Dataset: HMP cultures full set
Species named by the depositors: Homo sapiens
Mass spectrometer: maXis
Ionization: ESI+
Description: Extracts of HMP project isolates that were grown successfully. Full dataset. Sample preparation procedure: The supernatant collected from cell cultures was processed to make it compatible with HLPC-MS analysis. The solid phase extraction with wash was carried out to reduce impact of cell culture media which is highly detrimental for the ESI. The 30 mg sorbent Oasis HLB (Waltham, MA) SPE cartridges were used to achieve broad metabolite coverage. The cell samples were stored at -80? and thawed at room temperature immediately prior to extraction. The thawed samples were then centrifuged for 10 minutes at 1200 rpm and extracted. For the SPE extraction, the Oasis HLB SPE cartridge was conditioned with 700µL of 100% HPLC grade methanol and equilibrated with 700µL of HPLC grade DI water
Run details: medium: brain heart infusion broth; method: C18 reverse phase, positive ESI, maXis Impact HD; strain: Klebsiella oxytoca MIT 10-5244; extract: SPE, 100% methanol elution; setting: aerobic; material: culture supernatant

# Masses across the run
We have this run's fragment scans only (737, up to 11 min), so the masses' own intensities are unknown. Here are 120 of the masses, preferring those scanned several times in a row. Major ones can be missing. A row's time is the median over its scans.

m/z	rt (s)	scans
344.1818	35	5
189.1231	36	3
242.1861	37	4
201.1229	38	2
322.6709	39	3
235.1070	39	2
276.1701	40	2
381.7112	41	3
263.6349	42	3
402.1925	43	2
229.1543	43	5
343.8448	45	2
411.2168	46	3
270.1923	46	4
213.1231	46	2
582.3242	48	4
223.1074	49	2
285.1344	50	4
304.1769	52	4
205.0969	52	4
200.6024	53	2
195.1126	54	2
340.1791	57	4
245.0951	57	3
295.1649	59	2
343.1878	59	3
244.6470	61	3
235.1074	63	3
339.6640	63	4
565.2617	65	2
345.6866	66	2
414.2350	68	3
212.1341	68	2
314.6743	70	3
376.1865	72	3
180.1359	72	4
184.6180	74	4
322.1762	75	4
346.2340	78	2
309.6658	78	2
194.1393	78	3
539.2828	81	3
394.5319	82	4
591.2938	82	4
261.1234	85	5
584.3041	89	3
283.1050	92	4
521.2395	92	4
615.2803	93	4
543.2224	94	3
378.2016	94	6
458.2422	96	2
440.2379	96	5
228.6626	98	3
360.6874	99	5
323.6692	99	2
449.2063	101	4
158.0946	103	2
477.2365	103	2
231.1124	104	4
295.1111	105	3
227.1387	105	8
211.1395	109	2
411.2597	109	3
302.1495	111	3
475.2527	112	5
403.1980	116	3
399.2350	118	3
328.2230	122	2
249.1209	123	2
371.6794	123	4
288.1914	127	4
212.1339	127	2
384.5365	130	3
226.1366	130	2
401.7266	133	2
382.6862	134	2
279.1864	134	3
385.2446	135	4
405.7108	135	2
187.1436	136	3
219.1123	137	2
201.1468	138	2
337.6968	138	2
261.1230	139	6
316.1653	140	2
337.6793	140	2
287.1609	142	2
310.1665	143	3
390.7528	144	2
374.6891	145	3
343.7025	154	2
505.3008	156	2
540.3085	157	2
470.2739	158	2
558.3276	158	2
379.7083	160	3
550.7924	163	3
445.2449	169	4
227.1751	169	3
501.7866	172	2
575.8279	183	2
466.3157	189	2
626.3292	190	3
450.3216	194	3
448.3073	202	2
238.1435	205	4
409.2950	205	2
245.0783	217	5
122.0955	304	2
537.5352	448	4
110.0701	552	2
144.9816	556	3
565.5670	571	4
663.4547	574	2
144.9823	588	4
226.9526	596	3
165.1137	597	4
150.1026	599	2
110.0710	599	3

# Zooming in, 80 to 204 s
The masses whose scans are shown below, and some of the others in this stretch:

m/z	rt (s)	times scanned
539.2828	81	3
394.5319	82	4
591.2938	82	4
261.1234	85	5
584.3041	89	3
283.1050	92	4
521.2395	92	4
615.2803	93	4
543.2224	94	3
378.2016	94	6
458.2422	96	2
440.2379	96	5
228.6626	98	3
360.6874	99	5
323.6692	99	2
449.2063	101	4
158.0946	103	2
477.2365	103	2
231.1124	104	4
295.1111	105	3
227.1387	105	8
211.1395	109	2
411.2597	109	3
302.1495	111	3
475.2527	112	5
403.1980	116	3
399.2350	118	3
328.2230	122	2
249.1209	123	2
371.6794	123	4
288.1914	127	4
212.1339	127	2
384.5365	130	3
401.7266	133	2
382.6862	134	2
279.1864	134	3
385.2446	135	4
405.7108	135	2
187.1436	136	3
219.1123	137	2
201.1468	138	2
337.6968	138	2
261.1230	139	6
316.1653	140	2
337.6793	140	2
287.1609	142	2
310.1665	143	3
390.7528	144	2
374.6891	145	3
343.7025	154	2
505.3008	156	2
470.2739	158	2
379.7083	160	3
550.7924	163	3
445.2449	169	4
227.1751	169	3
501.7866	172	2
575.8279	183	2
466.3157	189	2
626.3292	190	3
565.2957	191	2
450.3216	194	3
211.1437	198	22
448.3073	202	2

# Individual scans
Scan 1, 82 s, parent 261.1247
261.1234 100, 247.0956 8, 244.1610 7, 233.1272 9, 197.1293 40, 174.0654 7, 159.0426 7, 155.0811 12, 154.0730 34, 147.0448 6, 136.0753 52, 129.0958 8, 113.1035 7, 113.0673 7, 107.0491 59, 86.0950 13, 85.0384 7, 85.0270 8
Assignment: Tentatively cyclo(tyrosyl-prolyl), O=C1NC(Cc2ccc(O)cc2)C(=O)N2CCCC12 or a related isomer (C14H16N2O3, [M+H]+). Likely class: Carboxylic acids and derivatives.
Annotated peaks:
  85.0270 C4H5O2+
  85.0384 C3H5N2O+
  86.0950 C5H12N+
  107.0491 C7H7O+
  136.0753 C8H10NO+
  147.0448 C9H7O2+
  154.0730 C7H10N2O2+•
  155.0811 C7H11N2O2+
  159.0426 C10H7O2+
  233.1272 C13H17N2O2+ loss of CO
  261.1234 C14H17N2O3+ (precursor)

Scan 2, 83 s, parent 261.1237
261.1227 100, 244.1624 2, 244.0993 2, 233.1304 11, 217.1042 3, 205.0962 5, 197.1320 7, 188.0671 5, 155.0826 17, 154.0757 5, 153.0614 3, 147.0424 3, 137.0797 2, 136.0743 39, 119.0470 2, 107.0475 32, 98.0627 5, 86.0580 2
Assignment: Composition C14H17N2O3+; not identified further. This scan alone may not settle the call.

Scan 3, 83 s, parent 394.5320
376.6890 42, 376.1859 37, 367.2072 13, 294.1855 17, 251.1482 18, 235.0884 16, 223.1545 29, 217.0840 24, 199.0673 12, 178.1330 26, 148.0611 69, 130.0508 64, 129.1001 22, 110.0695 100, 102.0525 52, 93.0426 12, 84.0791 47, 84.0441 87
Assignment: Fragments with one fitting formula: 84.0441 C4H6NO+. Commonly read as 84.0441 (glutamate or glutamine fragment), though other structures fit. No confident formula. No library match.

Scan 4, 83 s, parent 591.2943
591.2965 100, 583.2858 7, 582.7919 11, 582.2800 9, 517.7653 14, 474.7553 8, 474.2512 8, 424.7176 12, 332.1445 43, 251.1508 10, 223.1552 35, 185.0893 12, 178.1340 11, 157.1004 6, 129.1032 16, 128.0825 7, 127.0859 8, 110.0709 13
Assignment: Fragments with one fitting formula: 157.1004 C12H13+. No confident formula. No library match.

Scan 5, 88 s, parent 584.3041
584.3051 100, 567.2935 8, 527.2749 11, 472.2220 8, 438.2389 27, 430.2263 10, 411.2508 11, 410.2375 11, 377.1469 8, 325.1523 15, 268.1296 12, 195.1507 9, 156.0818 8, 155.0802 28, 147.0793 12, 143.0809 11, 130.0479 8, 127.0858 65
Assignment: C25H42N7O9+; most likely C25H41N7O9 as [M+H]+. No structure assigned. Likely class: Polypeptides. This scan alone may not settle the call.
Annotated peaks:
  127.0858 C6H11N2O+
  143.0809 C6H11N2O2+
  147.0793 C10H11O+
  155.0802 C7H11N2O2+
  325.1523 C16H23NO6+•
  584.3051 C25H42N7O9+ (precursor)

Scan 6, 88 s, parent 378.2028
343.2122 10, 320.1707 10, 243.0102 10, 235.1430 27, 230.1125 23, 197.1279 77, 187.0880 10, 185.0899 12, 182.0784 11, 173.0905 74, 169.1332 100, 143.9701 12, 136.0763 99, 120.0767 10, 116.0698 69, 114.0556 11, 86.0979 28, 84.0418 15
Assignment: C19H28N3O5+; most likely C19H27N3O5 as [M+H]+. No structure assigned.
Ranked candidates for C19H27N3O5 [M+H]+:
  0.14 Tyr-Val-Pro, CC(C)C(NC(=O)C(N)Cc1ccc(O)cc1)C(=O)N1CCCC1C(=O)O
  0.13 Val-Tyr-Pro, CC(C)C(N)C(=O)NC(Cc1ccc(O)cc1)C(=O)N1CCCC1C(=O)O
  0.03 CC=C(NC(=O)C(N)CC(C)C)C(=O)NC(Cc1ccc(O)cc1)C(=O)O (in silico)
  0.70 something else
Annotated peaks:
  114.0556 C5H8NO2+
  116.0698 C5H10NO2+
  136.0763 C8H10NO+
  169.1332 C9H17N2O+
  173.0905 C7H13N2O3+
  197.1279 C10H17N2O2+
  230.1125 C9H16N3O4+
  235.1430 C13H19N2O2+
  320.1707 C17H24N2O4+•

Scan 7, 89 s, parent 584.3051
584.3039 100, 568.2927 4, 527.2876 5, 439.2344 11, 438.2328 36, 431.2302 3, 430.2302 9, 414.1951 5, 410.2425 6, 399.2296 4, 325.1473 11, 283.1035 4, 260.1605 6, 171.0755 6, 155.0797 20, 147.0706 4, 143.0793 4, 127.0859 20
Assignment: Tentative composition C28H43N5NaO7+.
Annotated peaks:
  127.0859 C6H11N2O+
  143.0793 C4H12N2NaO2+
  171.0755 C7H11N2O3+
  527.2876 C28H39N4O6+
  584.3039 C28H43N5NaO7+ (precursor)

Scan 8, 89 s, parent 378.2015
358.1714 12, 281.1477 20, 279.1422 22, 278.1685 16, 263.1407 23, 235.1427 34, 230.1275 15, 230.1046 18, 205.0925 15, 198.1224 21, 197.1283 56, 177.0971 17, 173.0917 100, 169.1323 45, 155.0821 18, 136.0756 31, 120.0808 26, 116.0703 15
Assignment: Tentatively Tyr-Val-Pro, CC(C)C(NC(=O)C(N)Cc1ccc(O)cc1)C(=O)N1CCCC1C(=O)O or a related isomer (C19H27N3O5, [M+H]+). Likely class: Carboxylic acids and derivatives. This scan alone may not settle the call.
Annotated peaks:
  116.0703 C5H10NO2+
  136.0756 C8H10NO+
  155.0821 C7H11N2O2+
  169.1323 C9H17N2O+
  173.0917 C7H13N2O3+
  197.1283 C10H17N2O2+
  198.1224 C9H16N3O2+
  230.1046 C13H14N2O2+•
  230.1275 C13H16N3O+
  235.1427 C13H19N2O2+
  263.1407 C17H17N3+•
  278.1685 C11H24N3O5+
  281.1477 C14H21N2O4+ loss of C5H7NO

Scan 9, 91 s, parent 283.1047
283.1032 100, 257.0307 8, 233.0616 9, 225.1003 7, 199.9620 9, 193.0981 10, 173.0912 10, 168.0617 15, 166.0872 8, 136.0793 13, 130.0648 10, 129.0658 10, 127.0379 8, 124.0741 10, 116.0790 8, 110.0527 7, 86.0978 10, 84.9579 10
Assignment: Composition C14H16N2NaO3+; not identified further. Another ion of the same compound would help confirm this.

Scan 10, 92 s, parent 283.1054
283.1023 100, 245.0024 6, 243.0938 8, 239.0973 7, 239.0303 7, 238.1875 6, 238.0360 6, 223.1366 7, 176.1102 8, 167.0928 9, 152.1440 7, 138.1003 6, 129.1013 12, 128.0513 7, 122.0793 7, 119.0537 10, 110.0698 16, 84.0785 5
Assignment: Composition C14H16N2NaO3+; not identified further. Another ion of the same compound would help confirm this.

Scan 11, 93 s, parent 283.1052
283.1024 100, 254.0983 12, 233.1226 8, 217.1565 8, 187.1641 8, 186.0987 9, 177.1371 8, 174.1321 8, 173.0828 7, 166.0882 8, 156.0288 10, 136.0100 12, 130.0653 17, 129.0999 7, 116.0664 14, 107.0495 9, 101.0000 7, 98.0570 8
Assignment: Composition C14H16N2NaO3+; not identified further. Another ion of the same compound would help confirm this.

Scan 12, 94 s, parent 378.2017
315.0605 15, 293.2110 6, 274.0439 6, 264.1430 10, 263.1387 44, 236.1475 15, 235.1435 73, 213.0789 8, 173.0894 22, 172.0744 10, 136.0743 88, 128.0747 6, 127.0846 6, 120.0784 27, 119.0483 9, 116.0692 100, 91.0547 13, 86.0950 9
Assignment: Tentatively Tyr-Val-Pro, CC(C)C(NC(=O)C(N)Cc1ccc(O)cc1)C(=O)N1CCCC1C(=O)O or a related isomer (C19H27N3O5, [M+H]+). Likely class: Carboxylic acids and derivatives.
Annotated peaks:
  86.0950 C5H12N+
  91.0547 C7H7+
  116.0692 C5H10NO2+
  119.0483 C8H7O+
  136.0743 C8H10NO+
  172.0744 C11H10NO+
  235.1435 C13H19N2O2+
  263.1387 C14H19N2O3+

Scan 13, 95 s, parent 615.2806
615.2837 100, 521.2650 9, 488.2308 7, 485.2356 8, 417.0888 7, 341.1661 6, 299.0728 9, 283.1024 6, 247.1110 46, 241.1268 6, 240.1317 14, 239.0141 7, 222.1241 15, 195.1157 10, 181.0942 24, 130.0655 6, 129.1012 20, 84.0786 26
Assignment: C26H43N6O9S+; most likely C26H42N6O9S as [M+H]+. No structure assigned. This scan alone may not settle the call.
Annotated peaks:
  129.1012 C6H13N2O+
  130.0655 C9H8N+
  222.1241 C11H16N3O2+
  615.2837 C26H43N6O9S+ (precursor)

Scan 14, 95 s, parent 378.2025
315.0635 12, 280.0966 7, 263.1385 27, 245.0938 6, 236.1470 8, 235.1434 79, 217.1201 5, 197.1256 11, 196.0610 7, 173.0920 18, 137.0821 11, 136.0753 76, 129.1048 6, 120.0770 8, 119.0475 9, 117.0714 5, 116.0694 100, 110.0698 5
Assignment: Tentatively Tyr-Val-Pro, CC(C)C(NC(=O)C(N)Cc1ccc(O)cc1)C(=O)N1CCCC1C(=O)O or a related isomer (C19H27N3O5, [M+H]+). Likely class: Carboxylic acids and derivatives.
Annotated peaks:
  110.0698 C5H8N3+
  116.0694 C5H10NO2+
  136.0753 C8H10NO+
  137.0821 C8H11NO+•
  173.0920 C7H13N2O3+
  196.0610 C9H10NO4+
  235.1434 C13H19N2O2+
  263.1385 C14H19N2O3+

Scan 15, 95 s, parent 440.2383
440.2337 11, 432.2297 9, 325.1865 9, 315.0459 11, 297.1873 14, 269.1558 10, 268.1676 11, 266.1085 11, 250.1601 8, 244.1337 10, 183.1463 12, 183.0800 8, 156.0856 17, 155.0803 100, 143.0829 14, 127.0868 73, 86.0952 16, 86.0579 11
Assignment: Fragments with one fitting formula: 127.0868 C6H11N2O+, 86.0952 C5H12N+. Commonly read as 86.0952 (leucine or isoleucine immonium), though other structures fit. No confident formula. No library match.

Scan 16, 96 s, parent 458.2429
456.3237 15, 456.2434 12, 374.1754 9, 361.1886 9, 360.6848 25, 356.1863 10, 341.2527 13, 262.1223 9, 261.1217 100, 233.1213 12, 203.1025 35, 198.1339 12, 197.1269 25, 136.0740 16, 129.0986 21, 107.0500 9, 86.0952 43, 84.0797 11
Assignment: Fragments with one fitting formula: 107.0500 C7H7O+, 86.0952 C5H12N+, 84.0797 C5H10N+. Commonly read as 86.0952 (leucine or isoleucine immonium), though other structures fit. No confident formula. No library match.

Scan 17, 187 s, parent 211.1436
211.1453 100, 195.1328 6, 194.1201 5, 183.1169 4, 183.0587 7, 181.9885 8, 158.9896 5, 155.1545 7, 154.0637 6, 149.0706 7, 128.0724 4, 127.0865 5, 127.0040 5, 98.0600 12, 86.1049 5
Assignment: C11H19N2O2+; most likely C11H18N2O2 as [M+H]+. No structure assigned.

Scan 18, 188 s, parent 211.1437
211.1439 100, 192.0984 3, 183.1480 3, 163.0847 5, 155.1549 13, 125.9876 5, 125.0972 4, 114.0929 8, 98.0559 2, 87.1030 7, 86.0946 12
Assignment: Composition C11H19N2O2+; not identified further. This scan alone may not settle the call.

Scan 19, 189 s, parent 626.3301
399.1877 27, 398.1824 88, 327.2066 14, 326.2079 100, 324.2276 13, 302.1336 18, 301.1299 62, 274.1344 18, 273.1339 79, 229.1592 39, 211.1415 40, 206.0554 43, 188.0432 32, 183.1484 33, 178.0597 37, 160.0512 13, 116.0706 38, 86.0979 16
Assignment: C31H44N7O7+; most likely C31H43N7O7 as [M+H]+. No structure assigned. This scan alone may not settle the call.
Annotated peaks:
  116.0706 C5H10NO2+
  178.0597 C8H8N3O2+
  183.1484 C10H19N2O+
  206.0554 C9H8N3O3+
  211.1415 C9H17N5O+•
  229.1592 C16H21O+
  301.1299 C15H17N4O3+
  324.2276 C17H30N3O3+
  327.2066 C20H27N2O2+
  398.1824 C20H24N5O4+

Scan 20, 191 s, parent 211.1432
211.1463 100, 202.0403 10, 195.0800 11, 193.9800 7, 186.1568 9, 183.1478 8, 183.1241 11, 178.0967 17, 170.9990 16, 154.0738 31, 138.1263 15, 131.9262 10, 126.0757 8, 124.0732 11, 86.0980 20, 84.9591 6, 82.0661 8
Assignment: Precursor loses CO to 183.1478. Fragments with one fitting formula: 82.0661 C5H8N+. No confident formula. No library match.

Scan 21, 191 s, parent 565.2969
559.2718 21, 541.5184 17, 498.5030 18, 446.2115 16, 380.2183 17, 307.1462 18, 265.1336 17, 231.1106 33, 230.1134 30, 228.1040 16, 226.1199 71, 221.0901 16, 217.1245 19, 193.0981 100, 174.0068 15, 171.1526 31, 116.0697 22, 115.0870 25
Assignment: Fragments with one fitting formula: 116.0697 C5H10NO2+, 115.0870 C5H11N2O+. No confident formula. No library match.

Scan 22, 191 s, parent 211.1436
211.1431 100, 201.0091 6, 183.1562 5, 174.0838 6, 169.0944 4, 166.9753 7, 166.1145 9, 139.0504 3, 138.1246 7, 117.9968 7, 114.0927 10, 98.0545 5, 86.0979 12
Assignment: C11H19N2O2+; most likely C11H18N2O2 as [M+H]+. No structure assigned.

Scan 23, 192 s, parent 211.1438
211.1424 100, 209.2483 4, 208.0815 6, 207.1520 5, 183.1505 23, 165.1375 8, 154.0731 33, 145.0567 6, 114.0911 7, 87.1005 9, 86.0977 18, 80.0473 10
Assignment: Composition C11H19N2O2+; not identified further. This scan alone may not settle the call.

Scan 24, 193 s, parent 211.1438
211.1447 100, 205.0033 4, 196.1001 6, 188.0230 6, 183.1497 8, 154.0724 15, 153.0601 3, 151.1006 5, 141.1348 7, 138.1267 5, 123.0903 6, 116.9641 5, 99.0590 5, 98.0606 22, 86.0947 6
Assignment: Tentatively Cyclo(proline-leucine), CC(C)CC1NC(=O)C2CCCN2C1=O or a related isomer (C11H18N2O2, [M+H]+). Likely class: Carboxylic acids and derivatives.
Ranked candidates for C11H18N2O2 [M+H]+:
  0.43 Cyclo(proline-leucine), CC(C)CC1NC(=O)C2CCCN2C1=O
  0.10 CCCCC1NC(=O)C2CCCN2C1=O
  0.47 something else
Annotated peaks:
  98.0606 C5H8NO+
  123.0903 C7H11N2+ loss of C4H8O2
  138.1267 C9H16N+ loss of C2H3NO2
  154.0724 C7H10N2O2+•
  183.1497 C10H19N2O+ loss of CO
  211.1447 C11H19N2O2+ (precursor)

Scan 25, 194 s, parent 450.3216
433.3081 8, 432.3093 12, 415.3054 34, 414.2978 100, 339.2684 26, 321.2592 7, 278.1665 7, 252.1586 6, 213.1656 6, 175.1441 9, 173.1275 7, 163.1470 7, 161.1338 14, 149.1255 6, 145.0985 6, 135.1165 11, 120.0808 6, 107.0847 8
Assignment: C26H44NO5+; most likely C26H43NO5 as [M+H]+. No structure assigned. Likely class: Steroids and steroid derivatives.
Annotated peaks:
  107.0847 C8H11+
  135.1165 C10H15+
  163.1470 C12H19+
  252.1586 C14H22NO3+
  321.2592 C24H33+
  339.2684 C24H35O+
  414.2978 C26H40NO3+ loss of 2 H2O
  415.3054 C26H41NO3+•
  432.3093 C26H42NO4+ loss of H2O

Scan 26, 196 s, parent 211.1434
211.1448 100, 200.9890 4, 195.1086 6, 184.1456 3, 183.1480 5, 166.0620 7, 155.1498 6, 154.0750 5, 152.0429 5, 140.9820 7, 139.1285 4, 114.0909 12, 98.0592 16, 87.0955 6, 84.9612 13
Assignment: Tentatively Cyclo(proline-leucine), CC(C)CC1NC(=O)C2CCCN2C1=O or a related isomer (C11H18N2O2, [M+H]+).

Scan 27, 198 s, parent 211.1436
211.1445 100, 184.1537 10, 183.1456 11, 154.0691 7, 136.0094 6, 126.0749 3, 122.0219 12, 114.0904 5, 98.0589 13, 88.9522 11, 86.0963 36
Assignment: Tentatively Cyclo(proline-leucine), CC(C)CC1NC(=O)C2CCCN2C1=O or a related isomer (C11H18N2O2, [M+H]+).

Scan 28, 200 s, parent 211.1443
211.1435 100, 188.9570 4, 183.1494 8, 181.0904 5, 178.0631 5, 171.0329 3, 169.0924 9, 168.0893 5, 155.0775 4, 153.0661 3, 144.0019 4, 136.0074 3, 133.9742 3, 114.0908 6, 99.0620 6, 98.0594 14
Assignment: C11H19N2O2+; most likely C11H18N2O2 as [M+H]+. No structure assigned.

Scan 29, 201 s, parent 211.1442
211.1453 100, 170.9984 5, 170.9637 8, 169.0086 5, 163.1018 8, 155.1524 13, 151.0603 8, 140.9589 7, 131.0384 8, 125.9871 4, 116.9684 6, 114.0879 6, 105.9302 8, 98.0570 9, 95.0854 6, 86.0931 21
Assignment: C11H19N2O2+; most likely C11H18N2O2 as [M+H]+. No structure assigned.

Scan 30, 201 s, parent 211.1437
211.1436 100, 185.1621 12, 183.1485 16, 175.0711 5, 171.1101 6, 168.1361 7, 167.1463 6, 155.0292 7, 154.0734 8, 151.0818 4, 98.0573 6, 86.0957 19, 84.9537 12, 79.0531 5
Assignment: C11H19N2O2+; most likely C11H18N2O2 as [M+H]+. No structure assigned.

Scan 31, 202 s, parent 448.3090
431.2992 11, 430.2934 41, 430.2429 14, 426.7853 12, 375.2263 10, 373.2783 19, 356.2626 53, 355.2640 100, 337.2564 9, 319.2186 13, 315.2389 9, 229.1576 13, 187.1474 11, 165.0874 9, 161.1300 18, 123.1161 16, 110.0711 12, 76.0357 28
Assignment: Composition C26H42NO5+; not identified further. This scan alone may not settle the call.
Annotated peaks:
  123.1161 C9H15+
  187.1474 C14H19+
  229.1576 C16H21O+
  355.2640 C24H35O2+ loss of C2H7NO3
  430.2934 C26H40NO4+ loss of H2O

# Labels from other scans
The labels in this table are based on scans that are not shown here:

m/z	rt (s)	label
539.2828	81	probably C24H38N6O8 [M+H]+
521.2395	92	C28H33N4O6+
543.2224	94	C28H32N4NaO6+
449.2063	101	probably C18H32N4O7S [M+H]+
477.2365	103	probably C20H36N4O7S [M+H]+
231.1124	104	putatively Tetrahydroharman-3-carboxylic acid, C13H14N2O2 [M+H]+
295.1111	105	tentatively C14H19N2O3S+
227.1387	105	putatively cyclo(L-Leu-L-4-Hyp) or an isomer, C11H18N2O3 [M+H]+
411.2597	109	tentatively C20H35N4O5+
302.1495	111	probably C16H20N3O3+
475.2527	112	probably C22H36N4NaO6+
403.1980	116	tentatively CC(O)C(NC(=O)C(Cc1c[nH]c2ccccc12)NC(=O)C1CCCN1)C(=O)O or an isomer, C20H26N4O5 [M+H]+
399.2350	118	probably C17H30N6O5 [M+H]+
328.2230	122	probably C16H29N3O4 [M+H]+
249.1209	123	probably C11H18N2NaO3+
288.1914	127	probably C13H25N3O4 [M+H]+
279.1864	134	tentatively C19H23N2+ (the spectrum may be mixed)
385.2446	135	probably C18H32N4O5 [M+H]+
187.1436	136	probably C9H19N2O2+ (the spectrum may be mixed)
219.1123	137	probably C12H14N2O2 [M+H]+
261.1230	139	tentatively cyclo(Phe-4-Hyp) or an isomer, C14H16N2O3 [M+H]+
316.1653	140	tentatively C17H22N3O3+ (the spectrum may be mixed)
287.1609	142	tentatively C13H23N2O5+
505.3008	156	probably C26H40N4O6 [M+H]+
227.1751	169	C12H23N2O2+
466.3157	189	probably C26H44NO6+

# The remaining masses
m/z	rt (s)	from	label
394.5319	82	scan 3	unassigned
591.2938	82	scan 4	unassigned
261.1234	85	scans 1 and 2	tentatively cyclo(tyrosyl-prolyl) or an isomer, C14H16N2O3 [M+H]+
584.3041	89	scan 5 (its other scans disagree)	probably C25H41N7O9 [M+H]+
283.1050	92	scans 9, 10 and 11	probably C14H16N2NaO3+
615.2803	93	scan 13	probably C26H42N6O9S [M+H]+
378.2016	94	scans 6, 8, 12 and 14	tentatively Tyr-Val-Pro or an isomer, C19H27N3O5 [M+H]+
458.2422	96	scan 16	unassigned
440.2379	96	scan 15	unassigned
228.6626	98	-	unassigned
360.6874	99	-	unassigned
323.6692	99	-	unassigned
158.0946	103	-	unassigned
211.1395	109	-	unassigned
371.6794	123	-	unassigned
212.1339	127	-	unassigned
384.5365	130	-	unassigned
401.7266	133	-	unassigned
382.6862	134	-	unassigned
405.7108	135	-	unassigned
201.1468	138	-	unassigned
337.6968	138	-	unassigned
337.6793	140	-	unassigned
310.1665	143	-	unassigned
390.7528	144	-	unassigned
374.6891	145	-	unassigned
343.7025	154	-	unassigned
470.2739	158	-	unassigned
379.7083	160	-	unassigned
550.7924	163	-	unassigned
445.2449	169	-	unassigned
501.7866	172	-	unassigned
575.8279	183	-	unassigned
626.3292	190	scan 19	probably C31H43N7O7 [M+H]+
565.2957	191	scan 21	unassigned
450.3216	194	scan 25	probably C26H43NO5 [M+H]+
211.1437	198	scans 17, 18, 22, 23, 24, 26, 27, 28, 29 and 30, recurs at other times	tentatively Cyclo(proline-leucine) or an isomer, C11H18N2O2 [M+H]+ (perhaps background, or a peak's tail)
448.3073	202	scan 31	probably C26H42NO5+